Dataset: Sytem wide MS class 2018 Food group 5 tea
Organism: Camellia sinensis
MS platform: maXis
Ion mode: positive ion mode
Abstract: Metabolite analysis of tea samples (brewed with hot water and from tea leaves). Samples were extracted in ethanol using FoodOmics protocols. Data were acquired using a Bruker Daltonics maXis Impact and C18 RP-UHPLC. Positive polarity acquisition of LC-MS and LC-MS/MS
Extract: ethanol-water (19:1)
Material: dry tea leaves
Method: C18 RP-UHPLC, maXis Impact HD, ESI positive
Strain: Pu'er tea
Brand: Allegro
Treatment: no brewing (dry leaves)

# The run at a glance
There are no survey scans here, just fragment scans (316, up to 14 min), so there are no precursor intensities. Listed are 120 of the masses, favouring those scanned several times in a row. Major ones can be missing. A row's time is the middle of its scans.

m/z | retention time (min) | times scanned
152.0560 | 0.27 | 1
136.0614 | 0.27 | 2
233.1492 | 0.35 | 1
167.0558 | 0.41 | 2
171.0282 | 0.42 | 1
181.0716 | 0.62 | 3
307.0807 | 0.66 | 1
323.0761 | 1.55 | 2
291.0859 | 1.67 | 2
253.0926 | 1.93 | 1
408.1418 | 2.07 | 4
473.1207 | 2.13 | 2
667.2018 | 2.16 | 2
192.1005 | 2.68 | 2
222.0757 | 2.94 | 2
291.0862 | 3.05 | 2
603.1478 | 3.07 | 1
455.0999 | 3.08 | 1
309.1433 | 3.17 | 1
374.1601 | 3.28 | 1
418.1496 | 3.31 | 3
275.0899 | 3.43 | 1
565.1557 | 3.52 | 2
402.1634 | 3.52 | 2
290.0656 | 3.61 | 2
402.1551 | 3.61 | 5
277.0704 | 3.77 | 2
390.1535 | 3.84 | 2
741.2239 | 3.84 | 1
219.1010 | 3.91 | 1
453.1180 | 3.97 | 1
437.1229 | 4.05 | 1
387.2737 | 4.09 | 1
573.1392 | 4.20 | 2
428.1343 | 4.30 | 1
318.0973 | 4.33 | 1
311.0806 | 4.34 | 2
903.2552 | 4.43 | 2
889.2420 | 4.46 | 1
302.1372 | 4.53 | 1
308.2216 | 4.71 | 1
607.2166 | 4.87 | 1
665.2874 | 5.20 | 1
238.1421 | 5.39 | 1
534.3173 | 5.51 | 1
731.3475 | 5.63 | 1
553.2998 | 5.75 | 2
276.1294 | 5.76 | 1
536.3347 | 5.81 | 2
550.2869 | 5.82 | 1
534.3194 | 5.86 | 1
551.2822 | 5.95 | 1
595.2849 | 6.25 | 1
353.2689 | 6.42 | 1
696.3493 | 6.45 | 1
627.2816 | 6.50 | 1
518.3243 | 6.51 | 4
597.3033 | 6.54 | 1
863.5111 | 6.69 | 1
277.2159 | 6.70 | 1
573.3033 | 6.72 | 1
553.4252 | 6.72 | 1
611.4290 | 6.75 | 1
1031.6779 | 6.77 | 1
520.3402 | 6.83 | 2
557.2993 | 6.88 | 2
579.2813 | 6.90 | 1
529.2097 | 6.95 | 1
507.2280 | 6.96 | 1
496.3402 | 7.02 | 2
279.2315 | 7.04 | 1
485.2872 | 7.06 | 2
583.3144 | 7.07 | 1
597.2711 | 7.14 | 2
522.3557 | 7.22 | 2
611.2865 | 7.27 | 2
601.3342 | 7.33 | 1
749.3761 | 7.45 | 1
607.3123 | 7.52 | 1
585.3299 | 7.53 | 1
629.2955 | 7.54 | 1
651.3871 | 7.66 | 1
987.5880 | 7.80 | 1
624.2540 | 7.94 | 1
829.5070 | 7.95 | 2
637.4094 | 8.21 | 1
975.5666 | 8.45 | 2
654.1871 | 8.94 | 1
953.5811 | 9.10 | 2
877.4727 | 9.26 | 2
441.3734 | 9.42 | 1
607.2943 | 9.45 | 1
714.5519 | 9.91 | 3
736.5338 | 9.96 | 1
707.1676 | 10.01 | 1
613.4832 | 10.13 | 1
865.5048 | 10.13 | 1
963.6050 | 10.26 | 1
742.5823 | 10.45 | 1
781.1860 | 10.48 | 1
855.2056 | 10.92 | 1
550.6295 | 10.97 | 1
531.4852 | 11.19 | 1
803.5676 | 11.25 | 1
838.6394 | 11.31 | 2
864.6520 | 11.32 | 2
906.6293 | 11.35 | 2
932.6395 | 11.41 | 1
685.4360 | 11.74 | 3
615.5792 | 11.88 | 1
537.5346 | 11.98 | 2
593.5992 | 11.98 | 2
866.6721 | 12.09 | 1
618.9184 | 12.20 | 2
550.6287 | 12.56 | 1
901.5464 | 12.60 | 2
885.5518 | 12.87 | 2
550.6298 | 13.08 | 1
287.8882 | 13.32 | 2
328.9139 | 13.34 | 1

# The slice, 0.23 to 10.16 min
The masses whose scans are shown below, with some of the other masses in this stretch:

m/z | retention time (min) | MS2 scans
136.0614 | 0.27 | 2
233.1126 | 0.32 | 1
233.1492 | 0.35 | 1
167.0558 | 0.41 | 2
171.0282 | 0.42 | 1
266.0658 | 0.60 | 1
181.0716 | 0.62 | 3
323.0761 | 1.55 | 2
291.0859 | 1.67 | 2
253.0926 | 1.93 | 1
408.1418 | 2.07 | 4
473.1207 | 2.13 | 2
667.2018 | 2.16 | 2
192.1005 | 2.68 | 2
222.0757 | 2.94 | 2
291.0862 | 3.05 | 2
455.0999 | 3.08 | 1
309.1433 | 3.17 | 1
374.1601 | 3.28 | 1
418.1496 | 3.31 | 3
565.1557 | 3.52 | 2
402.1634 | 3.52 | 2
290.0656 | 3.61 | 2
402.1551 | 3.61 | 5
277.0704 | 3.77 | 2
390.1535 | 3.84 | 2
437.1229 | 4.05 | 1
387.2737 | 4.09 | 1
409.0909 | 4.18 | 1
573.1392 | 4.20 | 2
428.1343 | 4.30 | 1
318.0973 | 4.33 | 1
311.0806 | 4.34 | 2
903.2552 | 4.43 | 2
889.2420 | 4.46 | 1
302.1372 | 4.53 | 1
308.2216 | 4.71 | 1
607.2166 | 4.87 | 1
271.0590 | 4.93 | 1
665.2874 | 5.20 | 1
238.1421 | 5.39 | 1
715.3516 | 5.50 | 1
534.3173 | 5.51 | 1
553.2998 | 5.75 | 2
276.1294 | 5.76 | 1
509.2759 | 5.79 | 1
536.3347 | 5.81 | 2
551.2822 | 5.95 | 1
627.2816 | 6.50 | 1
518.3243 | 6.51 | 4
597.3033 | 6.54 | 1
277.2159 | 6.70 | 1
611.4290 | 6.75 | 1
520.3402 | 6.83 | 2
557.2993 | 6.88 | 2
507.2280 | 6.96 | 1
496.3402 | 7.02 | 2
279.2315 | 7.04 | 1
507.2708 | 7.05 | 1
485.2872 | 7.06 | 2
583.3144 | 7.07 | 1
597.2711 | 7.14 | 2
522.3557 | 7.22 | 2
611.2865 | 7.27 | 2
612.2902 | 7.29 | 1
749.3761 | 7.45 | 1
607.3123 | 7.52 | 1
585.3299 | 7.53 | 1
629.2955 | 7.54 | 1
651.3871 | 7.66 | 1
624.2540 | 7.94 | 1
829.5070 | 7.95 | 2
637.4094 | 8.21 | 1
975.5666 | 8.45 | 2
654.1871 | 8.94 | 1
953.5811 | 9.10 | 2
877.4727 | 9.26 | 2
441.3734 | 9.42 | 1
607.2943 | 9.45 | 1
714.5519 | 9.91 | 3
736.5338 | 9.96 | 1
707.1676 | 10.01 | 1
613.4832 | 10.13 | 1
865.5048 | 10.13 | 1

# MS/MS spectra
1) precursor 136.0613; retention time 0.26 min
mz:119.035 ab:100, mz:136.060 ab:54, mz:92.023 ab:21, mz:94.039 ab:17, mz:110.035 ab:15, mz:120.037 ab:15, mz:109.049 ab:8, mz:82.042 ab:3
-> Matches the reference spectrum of Adenine. Formula C5H5N5, ion [M+H]+, structure n1cnc(N)c2nc[nH]c12. Belongs to Imidazopyrimidines.
Peaks: 92.023 C4H2N3+ (loss of CH4N2); 94.039 C4H4N3+ (loss of CH2N2); 119.035 C5H3N4+ (loss of NH3); 136.060 C5H6N5+ (precursor)

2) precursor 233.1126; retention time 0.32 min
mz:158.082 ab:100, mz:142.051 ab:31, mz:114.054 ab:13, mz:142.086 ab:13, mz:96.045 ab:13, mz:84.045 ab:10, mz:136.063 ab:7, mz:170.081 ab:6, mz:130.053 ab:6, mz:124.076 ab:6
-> C9H17N2O5+; most likely C9H16N2O5 as [M+H]+. No structure assigned. Confidence 0.94. Class: Carboxylic acids and derivatives.
Peaks: 84.045 C4H6NO+ (loss of C5H11NO4); 96.045 C5H6NO+ (loss of C4H11NO4); 114.054 C5H8NO2+ (loss of C4H9NO3); 124.076 C7H10NO+ (loss of C2H7NO4); 142.051 C6H8NO3+ (loss of C3H9NO2); 142.086 C7H12NO2+ (loss of C2H5NO3); 158.082 C7H12NO3+ (loss of C2H5NO2); 170.081 C8H12NO3+ (loss of CH5NO2)

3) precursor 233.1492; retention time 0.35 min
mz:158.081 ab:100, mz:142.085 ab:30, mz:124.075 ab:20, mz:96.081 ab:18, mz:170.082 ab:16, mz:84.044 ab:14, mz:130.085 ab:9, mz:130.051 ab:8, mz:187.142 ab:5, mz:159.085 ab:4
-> Level 3: related to the [M+H]+ ion of a known compound, CC(CO)NC(CCC(N)=O)C(=O)O, with +C2H4 (+28.0313 Da). That gives C10H20N2O4 ([M+H]+). Treat the relationship as a lead only.
Peaks: 84.044 C4H6NO+ (loss of C6H15NO3); 96.081 C6H10N+ (loss of C4H11NO4); 124.075 C7H10NO+; 130.085 C6H12NO2+ (loss of C4H9NO2); 142.085 C7H12NO2+ (loss of C3H9NO2); 158.081 C7H12NO3+ (loss of C3H9NO)

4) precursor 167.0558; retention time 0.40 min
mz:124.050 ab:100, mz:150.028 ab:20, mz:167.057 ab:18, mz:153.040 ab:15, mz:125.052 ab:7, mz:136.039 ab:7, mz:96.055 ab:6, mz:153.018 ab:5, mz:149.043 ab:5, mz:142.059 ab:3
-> C6H7N4O2+; most likely C6H6N4O2 as [M+H]+. No structure assigned. Confidence 0.97.
Peaks: 96.055 C4H6N3+ (loss of C2HNO2); 124.050 C5H6N3O+ (loss of HNCO); 153.040 C5H5N4O2+ (loss of CH2); 167.057 C6H7N4O2+ (precursor)
Candidates for C6H6N4O2 [M+H]+, with the chance of each: 7-methylxanthine, Cn1cnc2nc(O)nc(O)c21, p=12%; Cn1c(O)nc(O)c2ncnc1-2 (in silico), p=5%; not listed, p=83%

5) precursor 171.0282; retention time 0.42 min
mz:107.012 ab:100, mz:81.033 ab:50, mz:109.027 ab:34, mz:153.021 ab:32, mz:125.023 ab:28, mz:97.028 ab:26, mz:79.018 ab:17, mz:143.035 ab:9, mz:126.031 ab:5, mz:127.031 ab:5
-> Level 3: C7H6O5 | [M+H]+ | Gallic acid or isomer | O=C(O)c1cc(O)c(O)c(O)c1. Belongs to Benzenoids / Benzene and substituted derivatives.
Peaks: 79.018 C5H3O+ (loss of C2H4O4); 81.033 C5H5O+ (loss of C2H2O4); 97.028 C5H5O2+ (loss of C2H2O3); 109.027 C6H5O2+ (loss of CH2O3); 125.023 C6H5O3+ (loss of CH2O2)

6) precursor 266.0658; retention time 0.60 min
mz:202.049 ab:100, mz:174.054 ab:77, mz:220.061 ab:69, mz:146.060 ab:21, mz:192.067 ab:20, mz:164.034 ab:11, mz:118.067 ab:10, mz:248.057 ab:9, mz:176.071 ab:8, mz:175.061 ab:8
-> C12H12NO6+; most likely C12H11NO6 as [M+H]+. No structure assigned. Confidence 0.79.
Peaks: 146.060 C9H8NO+ (loss of C3H4O5); 164.034 C8H6NO3+ (loss of C4H6O3); 174.054 C10H8NO2+ (loss of C2H4O4); 176.071 C10H10NO2+ (loss of C2H2O4); 202.049 C11H8NO3+ (loss of CH2O2 + H2O); 220.061 C11H10NO4+ (loss of CH2O2)

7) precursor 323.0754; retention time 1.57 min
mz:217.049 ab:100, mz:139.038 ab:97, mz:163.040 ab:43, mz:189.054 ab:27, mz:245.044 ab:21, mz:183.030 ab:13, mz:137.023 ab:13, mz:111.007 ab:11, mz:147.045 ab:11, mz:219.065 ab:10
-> C15H15O8+; most likely C15H14O8 as [M+H]+. No structure assigned. Confidence 0.99.
Peaks: 111.007 C5H3O3+; 137.023 C7H5O3+ (loss of C8H10O5); 139.038 C7H7O3+ (loss of C8H8O5); 189.054 C11H9O3+ (loss of C4H6O5); 217.049 C12H9O4+ (loss of C3H6O4); 219.065 C12H11O4+ (loss of C3H4O4); 245.044 C13H9O5+ (loss of C2H6O3)
Candidates for C15H14O8 [M+H]+, with the chance of each: O=C(O)CC1OC(=O)C=C1C1Oc2cc(O)cc(O)c2CC1O, p=24%; O=C1C=C(C2Oc3cc(O)cc(O)c3CC2O)CC(C(=O)O)O1, p=11%; O=C(O)CC12OC(=O)CC1OC1Cc3c(O)cc(O)cc3OC12, p=8%; Leucodelphinidin, Oc1cc(O)c2c(c1)OC(c1cc(O)c(O)c(O)c1)C(O)C2O, p=6%; Oc1cc(O)c(C2Oc3cc(O)cc(O)c3C(O)C2O)c(O)c1, p=4%; not listed, p=47%

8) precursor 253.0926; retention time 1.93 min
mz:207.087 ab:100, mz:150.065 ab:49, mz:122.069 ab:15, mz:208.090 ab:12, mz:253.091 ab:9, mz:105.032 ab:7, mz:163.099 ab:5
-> C10H13N4O4+; most likely C10H12N4O4 as [M+H]+. No structure assigned. Confidence 0.99. Class: Imidazopyrimidines.
Peaks: 150.065 C7H8N3O+ (loss of C3H5NO3); 207.087 C9H11N4O2+ (loss of CH2O2); 253.091 C10H13N4O4+ (precursor)
Candidates for C10H12N4O4 [M+H]+, with the chance of each: 2-(1,3,7-trimethyl-2,6-dioxopurin-8-yl)acetic acid, Cn1c(=O)c2c(nc(CC(=O)O)n2C)n(C)c1=O, p=19%; CC(C(=O)O)c1nc2c([nH]1)c(=O)n(C)c(=O)n2C (in silico), p=10%; 2-(1,3,9-trimethyl-2,6-dioxopurin-8-yl)acetic acid, Cn1c(=O)c2nc(CC(=O)O)n(C)c2n(C)c1=O, p=4%; not listed, p=67%

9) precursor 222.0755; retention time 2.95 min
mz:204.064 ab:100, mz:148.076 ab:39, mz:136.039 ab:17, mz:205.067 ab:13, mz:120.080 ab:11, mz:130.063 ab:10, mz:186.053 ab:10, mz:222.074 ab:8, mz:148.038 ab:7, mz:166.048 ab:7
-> C11H12NO4+; most likely C11H11NO4 as [M+H]+. No structure assigned. Confidence 0.90.
Peaks: 120.080 C8H10N+ (loss of C3H2O4); 136.039 C7H6NO2+ (loss of C4H6O2); 148.038 C8H6NO2+ (loss of C3H6O2); 148.076 C9H10NO+ (loss of C2H2O3); 204.064 C11H10NO3+ (loss of H2O); 222.074 C11H12NO4+ (precursor)
Candidates for C11H11NO4 [M+H]+, with the chance of each: 2-hydroxy-5-(2-methylprop-2-enoylamino)benzoic acid, C=C(C)C(=O)Nc1ccc(O)c(C(=O)O)c1, p=15%; O=C1CCCNc2cc(C(=O)O)ccc2O1, p=5%; 5-[[(E)-but-2-enoyl]amino]-2-hydroxybenzoic acid, CC=CC(=O)Nc1ccc(O)c(C(=O)O)c1, p=4%; not listed, p=76%

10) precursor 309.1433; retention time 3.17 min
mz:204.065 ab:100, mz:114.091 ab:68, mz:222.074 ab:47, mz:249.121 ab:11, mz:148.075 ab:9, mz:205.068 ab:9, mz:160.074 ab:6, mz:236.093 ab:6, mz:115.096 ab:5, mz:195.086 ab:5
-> C15H21N2O5+; most likely C15H20N2O5 as [M+H]+. No structure assigned. Confidence 0.98. Class: Benzene and substituted derivatives.
Peaks: 114.091 C6H12NO+ (loss of C9H9NO4); 148.075 C9H10NO+ (loss of C6H11NO4); 204.065 C11H10NO3+ (loss of C4H11NO2); 236.093 C12H14NO4+ (loss of C3H7NO); 249.121 C13H17N2O3+ (loss of C2H4O2)

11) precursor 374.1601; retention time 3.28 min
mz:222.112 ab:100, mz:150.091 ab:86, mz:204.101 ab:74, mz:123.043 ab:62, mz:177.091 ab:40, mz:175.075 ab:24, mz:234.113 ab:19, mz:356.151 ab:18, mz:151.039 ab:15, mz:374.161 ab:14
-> C20H24NO6+; most likely C20H23NO6 as [M+H]+. No structure assigned. Confidence 0.97. Class: Flavonoids.
Peaks: 123.043 C7H7O2+; 150.091 C9H12NO+; 151.039 C8H7O3+; 175.075 C11H11O2+ (loss of C9H13NO4); 177.091 C11H13O2+ (loss of C9H11NO4); 204.101 C12H14NO2+ (loss of C8H10O4); 222.112 C12H16NO3+ (loss of C8H8O3); 234.113 C13H16NO3+ (loss of C7H8O3); 356.151 C20H22NO5+ (loss of H2O); 374.161 C20H24NO6+ (precursor)
Candidates for C20H23NO6 [M+H]+, with the chance of each: Oc1ccc(C2Oc3cc(O)c(C4CCCCN4)c(O)c3CC2O)cc1O (in silico), p=8%; Oc1ccc(C2Oc3c(c(O)cc(O)c3C3CCCCN3)CC2O)cc1O (in silico), p=4%; not listed, p=88%

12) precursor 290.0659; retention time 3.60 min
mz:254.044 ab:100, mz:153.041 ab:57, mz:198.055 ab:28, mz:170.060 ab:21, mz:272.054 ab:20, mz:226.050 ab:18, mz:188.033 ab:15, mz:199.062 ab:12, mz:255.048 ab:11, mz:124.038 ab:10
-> C14H12NO6+; most likely C14H11NO6 as [M+H]+. No structure assigned. Confidence 0.98. Class: Benzene and substituted derivatives.
Peaks: 153.041 C7H7NO3+•; 170.060 C11H8NO+ (loss of C3H4O5); 188.033 C10H6NO3+ (loss of C4H6O3); 198.055 C12H8NO2+ (loss of C2H4O4); 199.062 C12H9NO2+•; 226.050 C13H8NO3+ (loss of CH2O2 + H2O); 254.044 C14H8NO4+ (loss of 2 H2O); 272.054 C14H10NO5+ (loss of H2O)
Candidates for C14H11NO6 [M+H]+, with the chance of each: 5-(3-carboxy-4-hydroxyanilino)-2-hydroxybenzoic acid, O=C(O)c1cc(Nc2ccc(O)c(C(=O)O)c2)ccc1O, p=18%; not listed, p=82%

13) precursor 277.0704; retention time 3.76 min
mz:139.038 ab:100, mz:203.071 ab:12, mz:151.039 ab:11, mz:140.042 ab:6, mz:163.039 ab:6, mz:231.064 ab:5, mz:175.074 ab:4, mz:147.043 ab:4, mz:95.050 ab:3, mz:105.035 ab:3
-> Formula C14H12O6, ion [M+H]+. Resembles teadenol A (OC(=O)C1=CC(=C)C2Oc3cc(O)cc(O)c3CC2O1) but not peak for peak; possibly an isomer. Belongs to Organoheterocyclic compounds > Benzopyrans.
Peaks: 95.050 C6H7O+ (loss of C8H6O5); 139.038 C7H7O3+ (loss of C7H6O3); 147.043 C9H7O2+ (loss of C5H6O4); 151.039 C8H7O3+ (loss of C6H6O3); 163.039 C9H7O3+ (loss of C5H6O3); 203.071 C12H11O3+ (loss of C2H2O3); 231.064 C13H11O4+ (loss of CH2O2)

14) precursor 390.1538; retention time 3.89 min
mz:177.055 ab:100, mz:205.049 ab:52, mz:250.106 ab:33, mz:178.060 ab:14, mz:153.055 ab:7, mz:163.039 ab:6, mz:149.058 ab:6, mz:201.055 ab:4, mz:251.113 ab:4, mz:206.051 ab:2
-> Composition C20H24NO7+; not identified further. Confidence 0.99.
Peaks: 153.055 C8H9O3+; 163.039 C9H7O3+; 177.055 C10H9O3+; 201.055 C12H9O3+ (loss of C8H15NO4); 205.049 C11H9O4+ (loss of C9H15NO3); 250.106 C13H16NO4+ (loss of C7H8O3)

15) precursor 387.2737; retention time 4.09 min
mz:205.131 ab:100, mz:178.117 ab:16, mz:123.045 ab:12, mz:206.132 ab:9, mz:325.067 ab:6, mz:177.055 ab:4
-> Composition C20H36N4NaO2+; not identified further. Confidence 0.98.
Peaks: 205.131 C10H18N2NaO+ (loss of C10H18N2O)

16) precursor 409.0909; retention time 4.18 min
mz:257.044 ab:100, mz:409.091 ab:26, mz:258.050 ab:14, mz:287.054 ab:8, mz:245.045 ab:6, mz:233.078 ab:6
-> C22H17O8+; most likely C22H16O8 as [M+H]+. No structure assigned. Confidence 0.99. Class: Flavonoids.
Peaks: 245.045 C13H9O5+ (loss of C9H8O3); 257.044 C14H9O5+ (loss of C8H8O3); 287.054 C15H11O6+ (loss of C7H6O2); 409.091 C22H17O8+ (precursor)
Candidates for C22H17O8 [M]+, with the chance of each: Oc1cc(O)c2cc3c4c(c(O)cc3[o+]c2c1)CC(O)C(c1ccc(O)c(O)c1)O4, p=14%; not listed, p=86%

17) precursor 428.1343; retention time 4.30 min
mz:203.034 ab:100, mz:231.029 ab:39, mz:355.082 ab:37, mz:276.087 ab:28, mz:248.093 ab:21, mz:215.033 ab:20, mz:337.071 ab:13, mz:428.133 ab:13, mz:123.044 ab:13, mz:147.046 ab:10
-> C22H22NO8+; most likely C22H21NO8 as [M+H]+. No structure assigned. Confidence 0.91.
Peaks: 123.044 C7H7O2+; 203.034 C11H7O4+; 215.033 C12H7O4+; 231.029 C12H7O5+ (loss of C10H15NO3); 276.087 C14H14NO5+ (loss of C8H8O3); 337.071 C19H13O6+ (loss of C3H9NO2); 355.082 C19H15O7+ (loss of C3H7NO); 428.133 C22H22NO8+ (precursor)

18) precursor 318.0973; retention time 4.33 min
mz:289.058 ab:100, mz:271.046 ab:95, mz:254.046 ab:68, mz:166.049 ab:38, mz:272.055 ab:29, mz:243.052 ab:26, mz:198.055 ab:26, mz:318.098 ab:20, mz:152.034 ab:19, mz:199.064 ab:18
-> C16H16NO6+; most likely C16H15NO6 as [M+H]+. No structure assigned. Confidence 0.94.
Peaks: 152.034 C7H6NO3+ (loss of C9H10O3); 166.049 C8H8NO3+ (loss of C8H8O3); 198.055 C12H8NO2+ (loss of C4H8O4); 243.052 C13H9NO4+•; 254.046 C14H8NO4+; 271.046 C14H9NO5+•; 272.055 C14H10NO5+ (loss of C2H6O); 289.058 C14H11NO6+•; 318.098 C16H16NO6+ (precursor)

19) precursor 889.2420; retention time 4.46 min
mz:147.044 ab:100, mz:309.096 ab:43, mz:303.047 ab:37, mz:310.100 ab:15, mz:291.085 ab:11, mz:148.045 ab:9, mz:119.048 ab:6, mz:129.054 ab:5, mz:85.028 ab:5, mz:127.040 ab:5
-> Composition C41H45O22+; not identified further. Confidence 1.00. Class: Flavonoids.
Peaks: 85.028 C4H5O2+; 119.048 C8H7O+; 129.054 C6H9O3+; 147.044 C9H7O2+; 291.085 C15H15O6+; 309.096 C15H17O7+

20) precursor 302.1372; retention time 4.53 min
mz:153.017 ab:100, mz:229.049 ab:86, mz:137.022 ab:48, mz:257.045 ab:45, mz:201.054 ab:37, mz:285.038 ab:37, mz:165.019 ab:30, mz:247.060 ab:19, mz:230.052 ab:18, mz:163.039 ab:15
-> Tentative composition C17H20NO4+. Confidence 0.56.
Peaks: 137.022 C7H5O3+ (loss of C10H15NO); 153.017 C7H5O4+ (loss of C10H15N); 163.039 C9H7O3+ (loss of C8H13NO); 201.054 C12H9O3+ (loss of C5H11NO); 229.049 C13H9O4+ (loss of C4H11N)

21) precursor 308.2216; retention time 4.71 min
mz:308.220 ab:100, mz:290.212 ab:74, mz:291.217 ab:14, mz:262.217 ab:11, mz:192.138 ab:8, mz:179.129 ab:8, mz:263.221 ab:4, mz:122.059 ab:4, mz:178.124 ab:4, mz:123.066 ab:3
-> C18H30NO3+; most likely C18H29NO3 as [M+H]+. No structure assigned. Confidence 1.00. Class: Pyridines and derivatives.
Peaks: 122.059 C7H8NO+ (loss of C11H22O2); 192.138 C12H18NO+ (loss of C6H12O2); 262.217 C17H28NO+ (loss of CH2O2); 290.212 C18H28NO2+ (loss of H2O); 308.220 C18H30NO3+ (precursor)

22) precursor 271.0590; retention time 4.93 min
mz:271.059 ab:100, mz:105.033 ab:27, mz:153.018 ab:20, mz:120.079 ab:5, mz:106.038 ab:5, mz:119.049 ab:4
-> Formula candidates: C10H12ClN4O3+, score 0.23.

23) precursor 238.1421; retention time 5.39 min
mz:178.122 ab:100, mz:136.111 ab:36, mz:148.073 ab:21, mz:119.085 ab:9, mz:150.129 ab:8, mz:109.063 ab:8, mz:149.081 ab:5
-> C13H20NO3+; most likely C13H19NO3 as [M+H]+. No structure assigned. This scan alone may not settle the call. Confidence 0.80.
Peaks: 119.085 C9H11+ (loss of C4H9NO3); 178.122 C11H16NO+ (loss of C2H4O2)

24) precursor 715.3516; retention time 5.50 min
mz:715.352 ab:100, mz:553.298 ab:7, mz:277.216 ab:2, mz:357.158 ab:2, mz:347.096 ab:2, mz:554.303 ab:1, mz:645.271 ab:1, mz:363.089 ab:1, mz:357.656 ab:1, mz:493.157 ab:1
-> Mass differences fit C6H10O5 to 553.298. Formula candidates: C33H56NaO15+, score 0.10.

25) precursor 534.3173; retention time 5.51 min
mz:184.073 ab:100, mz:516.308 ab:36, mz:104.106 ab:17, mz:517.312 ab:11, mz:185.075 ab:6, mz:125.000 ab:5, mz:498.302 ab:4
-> Tentatively the lipid LPC 18:3;O (C26H48NO8P, [M+H]+). Confidence 0.50.
Peaks: 104.106 C5H14NO+; 125.000 C2H6O4P+; 184.073 C5H15NO4P+; 516.308 C26H47NO7P+ (loss of H2O)

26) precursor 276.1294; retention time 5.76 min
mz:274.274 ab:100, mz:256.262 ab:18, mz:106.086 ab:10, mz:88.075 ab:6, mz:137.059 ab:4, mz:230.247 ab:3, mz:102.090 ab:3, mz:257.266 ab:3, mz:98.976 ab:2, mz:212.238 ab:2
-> Low-mass fragments fit 106.086 C4H12NO2+.

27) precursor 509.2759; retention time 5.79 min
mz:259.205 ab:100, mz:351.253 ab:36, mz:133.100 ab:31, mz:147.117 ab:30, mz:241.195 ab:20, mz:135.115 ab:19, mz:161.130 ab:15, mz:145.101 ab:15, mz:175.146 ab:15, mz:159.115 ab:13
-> Tentative composition C27H41O9+. Confidence 0.52.
Peaks: 135.115 C10H15+; 145.101 C11H13+; 147.117 C11H15+; 159.115 C12H15+; 241.195 C18H25+; 259.205 C18H27O+; 351.253 C21H35O4+ (loss of C6H6O5)

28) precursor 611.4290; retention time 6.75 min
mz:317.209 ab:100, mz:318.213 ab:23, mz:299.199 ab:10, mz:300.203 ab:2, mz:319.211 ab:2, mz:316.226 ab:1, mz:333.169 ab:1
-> Tentative composition C36H60NaO6+. Confidence 0.72.

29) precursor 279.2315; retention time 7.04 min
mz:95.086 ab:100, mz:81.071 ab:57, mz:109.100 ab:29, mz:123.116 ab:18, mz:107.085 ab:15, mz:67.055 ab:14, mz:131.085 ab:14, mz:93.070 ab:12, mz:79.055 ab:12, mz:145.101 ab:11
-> Likely the lipid FA 18:3 (C18H30O2, [M+H]+). Confidence 0.81.
Peaks: 79.055 C6H7+; 81.071 C6H9+ (loss of C12H22O2); 93.070 C7H9+ (loss of C11H22O2); 95.086 C7H11+ (loss of C11H20O2); 107.085 C8H11+ (loss of C10H20O2); 109.100 C8H13+ (loss of C10H18O2); 123.116 C9H15+ (loss of C9H16O2); 131.085 C10H11+; 145.101 C11H13+

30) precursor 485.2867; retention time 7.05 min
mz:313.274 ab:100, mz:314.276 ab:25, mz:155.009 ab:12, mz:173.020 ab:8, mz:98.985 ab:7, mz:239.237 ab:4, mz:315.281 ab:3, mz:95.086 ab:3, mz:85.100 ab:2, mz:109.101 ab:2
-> Lipid LPG 16:0 (C22H45O9P, [M+H]+), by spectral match. Branching and the place of the chain on the backbone are not determined. Compound class: lysophosphatidylglycerol.
Peaks: 109.101 C8H13+; 155.009 C3H8O5P+; 173.020 C3H10O6P+; 239.237 C16H31O+; 313.274 C19H37O3+ (loss of C3H9O6P)

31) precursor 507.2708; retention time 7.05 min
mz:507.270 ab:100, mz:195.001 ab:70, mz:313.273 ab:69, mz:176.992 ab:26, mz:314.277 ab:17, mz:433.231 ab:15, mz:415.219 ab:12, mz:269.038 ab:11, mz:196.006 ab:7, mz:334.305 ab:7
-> Appears at about the same time as scan 30, and the two masses fit one molecule, C22H45O9P, as [M+H]+ there and [M+Na]+ here. Likely the lipid LPG 16:0 (C22H45O9P, [M+Na]+). Confidence 0.90.
Peaks: 176.992 C3H7NaO5P+; 195.001 C3H9NaO6P+; 313.273 C19H37O3+ (loss of C3H8NaO6P); 415.219 C19H37NaO6P+ (loss of C3H8O3); 507.270 C22H45NaO9P+ (precursor)

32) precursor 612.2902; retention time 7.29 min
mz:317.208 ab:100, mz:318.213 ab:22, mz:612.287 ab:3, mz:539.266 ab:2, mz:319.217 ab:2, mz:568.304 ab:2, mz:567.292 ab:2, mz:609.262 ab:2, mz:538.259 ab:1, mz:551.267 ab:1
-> Tentative composition C35H39N4O6+. Confidence 0.83. Class: Tetrapyrroles and derivatives. The selected precursor is its M+1 isotope peak.

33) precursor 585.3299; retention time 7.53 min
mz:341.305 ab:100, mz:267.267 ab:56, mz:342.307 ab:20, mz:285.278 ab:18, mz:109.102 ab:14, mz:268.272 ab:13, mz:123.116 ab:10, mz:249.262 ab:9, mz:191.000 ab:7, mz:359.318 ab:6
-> Likely the lipid SQMG 18:0 (C27H52O11S, [M+H]+). Confidence 0.76.
Peaks: 109.102 C8H13+; 123.116 C9H15+; 191.000 C6H7O5S+; 267.267 C18H35O+; 285.278 C18H37O2+; 341.305 C21H41O3+

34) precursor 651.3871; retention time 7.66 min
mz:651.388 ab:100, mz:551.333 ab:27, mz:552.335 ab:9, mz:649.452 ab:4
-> Tentative composition C37H56NaO8+. Confidence 0.84.

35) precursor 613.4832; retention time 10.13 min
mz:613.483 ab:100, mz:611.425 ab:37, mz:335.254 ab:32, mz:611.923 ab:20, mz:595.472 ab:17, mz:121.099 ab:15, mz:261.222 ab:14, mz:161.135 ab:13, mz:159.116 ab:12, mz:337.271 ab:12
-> Composition C39H65O5+; not identified further.

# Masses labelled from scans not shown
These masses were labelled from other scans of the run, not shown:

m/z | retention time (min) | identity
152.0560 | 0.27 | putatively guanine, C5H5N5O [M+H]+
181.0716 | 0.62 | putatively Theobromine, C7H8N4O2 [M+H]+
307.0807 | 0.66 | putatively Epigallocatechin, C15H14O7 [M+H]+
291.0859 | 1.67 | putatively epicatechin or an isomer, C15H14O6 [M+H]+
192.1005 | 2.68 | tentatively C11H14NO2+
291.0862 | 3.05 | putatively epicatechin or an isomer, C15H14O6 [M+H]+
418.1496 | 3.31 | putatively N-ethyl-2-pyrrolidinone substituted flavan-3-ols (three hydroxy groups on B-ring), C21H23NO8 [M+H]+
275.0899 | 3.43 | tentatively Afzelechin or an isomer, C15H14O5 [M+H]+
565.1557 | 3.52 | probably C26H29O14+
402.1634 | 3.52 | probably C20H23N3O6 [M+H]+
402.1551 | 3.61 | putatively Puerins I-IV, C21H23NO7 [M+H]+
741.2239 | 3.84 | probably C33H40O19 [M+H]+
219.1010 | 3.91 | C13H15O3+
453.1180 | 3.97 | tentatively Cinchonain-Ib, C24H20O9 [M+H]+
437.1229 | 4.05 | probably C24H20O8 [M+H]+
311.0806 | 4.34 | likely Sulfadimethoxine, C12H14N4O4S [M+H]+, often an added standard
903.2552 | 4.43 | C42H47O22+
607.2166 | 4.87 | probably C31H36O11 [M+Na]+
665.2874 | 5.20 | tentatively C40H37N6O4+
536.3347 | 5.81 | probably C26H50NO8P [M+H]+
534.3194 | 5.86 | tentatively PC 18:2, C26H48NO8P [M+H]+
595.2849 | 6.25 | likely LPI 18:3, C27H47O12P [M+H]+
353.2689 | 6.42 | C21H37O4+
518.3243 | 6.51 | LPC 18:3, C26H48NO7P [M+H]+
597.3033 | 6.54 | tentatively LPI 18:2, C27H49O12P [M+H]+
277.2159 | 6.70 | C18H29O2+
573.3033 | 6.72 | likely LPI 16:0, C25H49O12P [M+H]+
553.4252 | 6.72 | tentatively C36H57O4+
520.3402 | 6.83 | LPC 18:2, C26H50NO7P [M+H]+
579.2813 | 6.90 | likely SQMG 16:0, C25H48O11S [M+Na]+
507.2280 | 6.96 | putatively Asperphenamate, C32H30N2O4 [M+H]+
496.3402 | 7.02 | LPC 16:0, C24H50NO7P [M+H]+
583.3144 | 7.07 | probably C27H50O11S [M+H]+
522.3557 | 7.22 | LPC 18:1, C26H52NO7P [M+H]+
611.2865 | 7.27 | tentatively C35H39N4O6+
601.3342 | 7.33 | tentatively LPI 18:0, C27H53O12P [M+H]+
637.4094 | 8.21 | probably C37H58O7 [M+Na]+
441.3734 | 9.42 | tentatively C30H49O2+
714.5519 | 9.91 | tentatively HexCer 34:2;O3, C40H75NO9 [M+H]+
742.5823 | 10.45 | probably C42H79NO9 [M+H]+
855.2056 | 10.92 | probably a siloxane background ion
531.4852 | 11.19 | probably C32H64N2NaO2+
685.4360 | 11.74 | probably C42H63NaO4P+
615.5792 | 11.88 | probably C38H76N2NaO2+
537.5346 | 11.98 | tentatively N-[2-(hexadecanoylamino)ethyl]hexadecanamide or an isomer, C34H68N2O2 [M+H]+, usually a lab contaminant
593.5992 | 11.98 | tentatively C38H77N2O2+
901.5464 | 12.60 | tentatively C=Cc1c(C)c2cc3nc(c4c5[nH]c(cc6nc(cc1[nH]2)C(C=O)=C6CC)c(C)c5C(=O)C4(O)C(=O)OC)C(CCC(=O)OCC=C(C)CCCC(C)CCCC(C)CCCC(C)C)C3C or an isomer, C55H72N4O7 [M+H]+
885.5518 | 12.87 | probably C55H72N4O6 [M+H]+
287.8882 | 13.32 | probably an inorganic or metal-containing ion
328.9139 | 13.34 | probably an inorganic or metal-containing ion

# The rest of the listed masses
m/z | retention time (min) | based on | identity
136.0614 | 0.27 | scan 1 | putatively Adenine, C5H5N5 [M+H]+
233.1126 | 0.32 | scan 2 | probably C9H16N2O5 [M+H]+
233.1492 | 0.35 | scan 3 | probably C10H20N2O4 [M+H]+
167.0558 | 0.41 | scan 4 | probably C6H6N4O2 [M+H]+
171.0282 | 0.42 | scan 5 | tentatively Gallic acid or an isomer, C7H6O5 [M+H]+
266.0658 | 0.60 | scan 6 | probably C12H11NO6 [M+H]+
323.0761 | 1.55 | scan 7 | probably C15H14O8 [M+H]+
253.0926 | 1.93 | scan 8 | probably C10H12N4O4 [M+H]+
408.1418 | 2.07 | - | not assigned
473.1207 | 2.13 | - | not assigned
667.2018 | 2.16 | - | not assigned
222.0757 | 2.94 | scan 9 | probably C11H11NO4 [M+H]+
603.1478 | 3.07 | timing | probably [2M+Na]+ of the molecule that gives 291.0862 (putatively epicatechin or an isomer)
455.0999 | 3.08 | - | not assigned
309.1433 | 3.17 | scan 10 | probably C15H20N2O5 [M+H]+
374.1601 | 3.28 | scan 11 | probably C20H23NO6 [M+H]+
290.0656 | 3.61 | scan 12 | probably C14H11NO6 [M+H]+
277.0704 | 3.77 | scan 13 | tentatively teadenol A or an isomer, C14H12O6 [M+H]+
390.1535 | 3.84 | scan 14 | C20H24NO7+
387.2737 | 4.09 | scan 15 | C20H36N4NaO2+
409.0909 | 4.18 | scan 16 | probably C22H16O8 [M+H]+
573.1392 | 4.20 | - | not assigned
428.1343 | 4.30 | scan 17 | probably C22H21NO8 [M+H]+
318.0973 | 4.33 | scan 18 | probably C16H15NO6 [M+H]+
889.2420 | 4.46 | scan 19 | C41H45O22+
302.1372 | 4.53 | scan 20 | tentatively C17H20NO4+
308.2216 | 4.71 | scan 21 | probably C18H29NO3 [M+H]+
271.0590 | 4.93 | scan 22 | not assigned
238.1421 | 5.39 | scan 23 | probably C13H19NO3 [M+H]+
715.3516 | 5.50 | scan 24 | not assigned
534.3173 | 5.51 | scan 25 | tentatively LPC 18:3;O, C26H48NO8P [M+H]+
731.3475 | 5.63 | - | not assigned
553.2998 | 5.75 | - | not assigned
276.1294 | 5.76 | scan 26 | not assigned
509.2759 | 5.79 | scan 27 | tentatively C27H41O9+
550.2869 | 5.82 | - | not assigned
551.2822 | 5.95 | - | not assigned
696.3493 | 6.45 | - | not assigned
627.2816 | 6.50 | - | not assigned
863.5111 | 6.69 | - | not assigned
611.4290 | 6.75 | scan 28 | tentatively C36H60NaO6+
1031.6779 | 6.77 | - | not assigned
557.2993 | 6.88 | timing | probably [M+H]+ of the molecule that gives 579.2813 (likely SQMG 16:0)
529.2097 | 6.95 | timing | probably [M+Na]+ of the molecule that gives 507.2280 (putatively Asperphenamate)
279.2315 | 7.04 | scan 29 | likely FA 18:3, C18H30O2 [M+H]+
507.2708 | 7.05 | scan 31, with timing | probably [M+Na]+ of the molecule that gives 485.2872 (putatively LPG 16:0)
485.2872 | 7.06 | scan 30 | putatively LPG 16:0, C22H45O9P [M+H]+
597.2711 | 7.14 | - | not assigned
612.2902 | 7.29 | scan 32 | perhaps an isotope peak of C35H39N4O6+
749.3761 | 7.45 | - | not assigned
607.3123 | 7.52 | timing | probably [M+Na]+ of the molecule that gives 585.3299 (likely SQMG 18:0)
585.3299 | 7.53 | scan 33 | likely SQMG 18:0, C27H52O11S [M+H]+
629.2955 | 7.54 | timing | probably [M+2Na-H]+ of the molecule that gives 585.3299 (likely SQMG 18:0)
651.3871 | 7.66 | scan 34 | tentatively C37H56NaO8+
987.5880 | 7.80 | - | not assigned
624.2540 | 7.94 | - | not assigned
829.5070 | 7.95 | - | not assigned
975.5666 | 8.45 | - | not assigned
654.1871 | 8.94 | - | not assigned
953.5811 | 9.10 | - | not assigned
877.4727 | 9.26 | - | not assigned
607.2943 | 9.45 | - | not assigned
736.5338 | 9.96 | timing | probably [M+Na]+ of the molecule that gives 714.5519 (tentatively HexCer 34:2;O3)
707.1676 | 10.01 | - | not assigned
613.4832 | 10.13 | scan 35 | probably C39H65O5+
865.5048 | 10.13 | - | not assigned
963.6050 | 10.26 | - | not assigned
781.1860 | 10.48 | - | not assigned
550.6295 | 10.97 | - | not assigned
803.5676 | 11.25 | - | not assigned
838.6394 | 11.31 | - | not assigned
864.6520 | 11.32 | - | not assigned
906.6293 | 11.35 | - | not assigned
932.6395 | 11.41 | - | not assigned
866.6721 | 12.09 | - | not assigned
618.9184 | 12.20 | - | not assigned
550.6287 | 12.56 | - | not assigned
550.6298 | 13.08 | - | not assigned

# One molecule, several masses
- At 3.05 min, 2 masses probably come from one molecule, putatively epicatechin or an isomer (C15H14O6): 291.0862 [M+H]+ and 603.1478 [2M+Na]+.
- At 6.90 min, 2 masses probably come from one molecule, likely SQMG 16:0 (C25H48O11S): 579.2813 [M+Na]+ and 557.2993 [M+H]+.
- At 6.96 min, 2 masses probably come from one molecule, putatively Asperphenamate (C32H30N2O4): 507.2280 [M+H]+ and 529.2097 [M+Na]+.
- At 7.06 min, 2 masses probably come from one molecule, putatively LPG 16:0 (C22H45O9P): 485.2872 [M+H]+ and 507.2708 [M+Na]+.
- At 7.53 min, 3 masses probably come from one molecule, likely SQMG 18:0 (C27H52O11S): 585.3299 [M+H]+, 607.3123 [M+Na]+ and 629.2955 [M+2Na-H]+.
- At 9.91 min, 2 masses probably come from one molecule, tentatively HexCer 34:2;O3 (C40H75NO9): 714.5519 [M+H]+ and 736.5338 [M+Na]+.